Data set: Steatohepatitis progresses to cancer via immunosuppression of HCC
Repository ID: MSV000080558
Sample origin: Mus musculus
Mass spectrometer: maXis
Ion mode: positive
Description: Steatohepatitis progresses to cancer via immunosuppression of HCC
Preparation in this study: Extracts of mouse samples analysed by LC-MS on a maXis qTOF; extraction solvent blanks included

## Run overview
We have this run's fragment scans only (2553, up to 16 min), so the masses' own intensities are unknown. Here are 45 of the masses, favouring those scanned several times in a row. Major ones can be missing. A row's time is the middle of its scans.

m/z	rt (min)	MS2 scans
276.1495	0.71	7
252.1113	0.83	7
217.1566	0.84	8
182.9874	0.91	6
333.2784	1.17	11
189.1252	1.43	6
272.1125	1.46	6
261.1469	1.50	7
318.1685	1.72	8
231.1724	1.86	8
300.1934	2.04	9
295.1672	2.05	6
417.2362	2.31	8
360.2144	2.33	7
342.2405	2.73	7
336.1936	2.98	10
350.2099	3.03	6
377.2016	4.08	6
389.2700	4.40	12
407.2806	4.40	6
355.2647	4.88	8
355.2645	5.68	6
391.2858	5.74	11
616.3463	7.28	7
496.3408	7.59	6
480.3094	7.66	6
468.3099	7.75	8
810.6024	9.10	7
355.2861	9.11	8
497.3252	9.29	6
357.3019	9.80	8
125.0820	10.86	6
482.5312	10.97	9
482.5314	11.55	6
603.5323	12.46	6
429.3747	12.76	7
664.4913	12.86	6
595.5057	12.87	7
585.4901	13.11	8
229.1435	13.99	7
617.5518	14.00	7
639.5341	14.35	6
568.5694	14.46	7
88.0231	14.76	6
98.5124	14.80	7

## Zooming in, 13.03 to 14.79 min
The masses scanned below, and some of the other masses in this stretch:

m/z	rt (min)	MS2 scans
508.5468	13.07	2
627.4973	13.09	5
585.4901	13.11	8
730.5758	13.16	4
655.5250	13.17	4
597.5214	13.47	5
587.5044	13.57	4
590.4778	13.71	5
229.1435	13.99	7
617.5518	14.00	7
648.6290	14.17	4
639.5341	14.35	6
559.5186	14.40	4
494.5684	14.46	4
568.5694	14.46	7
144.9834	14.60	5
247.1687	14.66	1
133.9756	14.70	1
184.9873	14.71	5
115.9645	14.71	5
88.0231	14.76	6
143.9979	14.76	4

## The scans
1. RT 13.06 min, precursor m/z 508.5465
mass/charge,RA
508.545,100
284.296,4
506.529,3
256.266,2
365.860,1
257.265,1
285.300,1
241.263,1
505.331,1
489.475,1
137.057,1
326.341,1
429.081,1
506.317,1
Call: Tentatively N-hexadecyloctadecanamide, CCCCCCCCCCCCCCCCCC(=O)NCCCCCCCCCCCCCCCC or a related isomer (C34H69NO, [M+H]+).

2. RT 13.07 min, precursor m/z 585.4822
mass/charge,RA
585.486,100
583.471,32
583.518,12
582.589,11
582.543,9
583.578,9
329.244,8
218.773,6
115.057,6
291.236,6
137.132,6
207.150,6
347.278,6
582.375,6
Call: Ion formula probably C36H66NaO4+. Another ion of the same compound would help confirm this.

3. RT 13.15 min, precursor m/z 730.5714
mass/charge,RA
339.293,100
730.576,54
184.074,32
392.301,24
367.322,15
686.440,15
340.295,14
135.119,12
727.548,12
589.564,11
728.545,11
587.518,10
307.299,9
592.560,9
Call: Ion formula probably C41H81NO7P+. This scan alone may not settle the call.
Fragment ions: 730.576 = C41H81NO7P+ precursor | 589.564 = C39H73O3+ | 587.518 = C35H72O4P+ | 367.322 = C23H43O3+ | 307.299 = C21H39O+ | 135.119 = C10H15+

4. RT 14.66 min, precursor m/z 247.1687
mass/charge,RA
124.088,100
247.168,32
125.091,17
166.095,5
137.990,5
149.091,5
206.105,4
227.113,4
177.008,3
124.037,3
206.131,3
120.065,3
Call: Ion formula C12H19N6+; adduct and structure open. This scan alone may not settle the call.
Fragment ions: 247.168 = C12H19N6+ precursor | 124.088 = C6H10N3+

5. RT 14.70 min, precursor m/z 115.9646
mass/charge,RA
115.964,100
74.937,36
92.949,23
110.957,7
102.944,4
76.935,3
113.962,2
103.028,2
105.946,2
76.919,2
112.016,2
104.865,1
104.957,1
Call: Reads as inorganic or metal-containing ion.

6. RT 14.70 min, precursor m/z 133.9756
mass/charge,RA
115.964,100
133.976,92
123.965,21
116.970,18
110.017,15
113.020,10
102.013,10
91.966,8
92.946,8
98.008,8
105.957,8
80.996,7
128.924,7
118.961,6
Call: Reads as inorganic or metal-containing ion.

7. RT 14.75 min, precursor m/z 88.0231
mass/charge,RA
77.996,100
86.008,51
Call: Ion formula C3H6NS+; adduct and structure open. This scan alone may not settle the call.

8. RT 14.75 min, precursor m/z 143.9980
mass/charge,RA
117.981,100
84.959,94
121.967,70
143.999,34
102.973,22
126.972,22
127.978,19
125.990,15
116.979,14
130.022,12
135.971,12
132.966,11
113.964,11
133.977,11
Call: Reads as inorganic or metal-containing ion. This scan alone may not settle the call.

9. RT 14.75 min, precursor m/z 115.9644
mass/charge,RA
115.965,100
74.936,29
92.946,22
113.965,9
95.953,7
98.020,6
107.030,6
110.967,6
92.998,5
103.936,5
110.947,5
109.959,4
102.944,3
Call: Reads as inorganic or metal-containing ion. This scan alone may not settle the call.

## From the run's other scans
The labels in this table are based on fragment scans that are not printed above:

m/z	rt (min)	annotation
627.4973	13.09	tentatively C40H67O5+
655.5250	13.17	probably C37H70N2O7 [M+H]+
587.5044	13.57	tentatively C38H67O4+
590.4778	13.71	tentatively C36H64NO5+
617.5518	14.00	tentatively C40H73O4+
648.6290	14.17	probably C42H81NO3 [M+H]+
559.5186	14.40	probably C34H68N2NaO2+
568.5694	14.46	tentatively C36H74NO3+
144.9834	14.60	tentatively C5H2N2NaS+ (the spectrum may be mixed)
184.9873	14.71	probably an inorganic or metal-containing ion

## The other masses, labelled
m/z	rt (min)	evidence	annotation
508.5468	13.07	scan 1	tentatively N-hexadecyloctadecanamide or an isomer, C34H69NO [M+H]+
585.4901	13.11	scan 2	tentatively C36H66NaO4+
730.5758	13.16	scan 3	tentatively C41H81NO7P+
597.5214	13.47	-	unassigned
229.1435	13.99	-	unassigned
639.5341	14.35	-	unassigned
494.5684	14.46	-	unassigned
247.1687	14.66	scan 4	probably C12H19N6+
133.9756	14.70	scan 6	probably an inorganic or metal-containing ion
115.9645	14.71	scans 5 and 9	probably an inorganic or metal-containing ion
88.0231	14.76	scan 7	probably C3H6NS+
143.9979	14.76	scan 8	probably an inorganic or metal-containing ion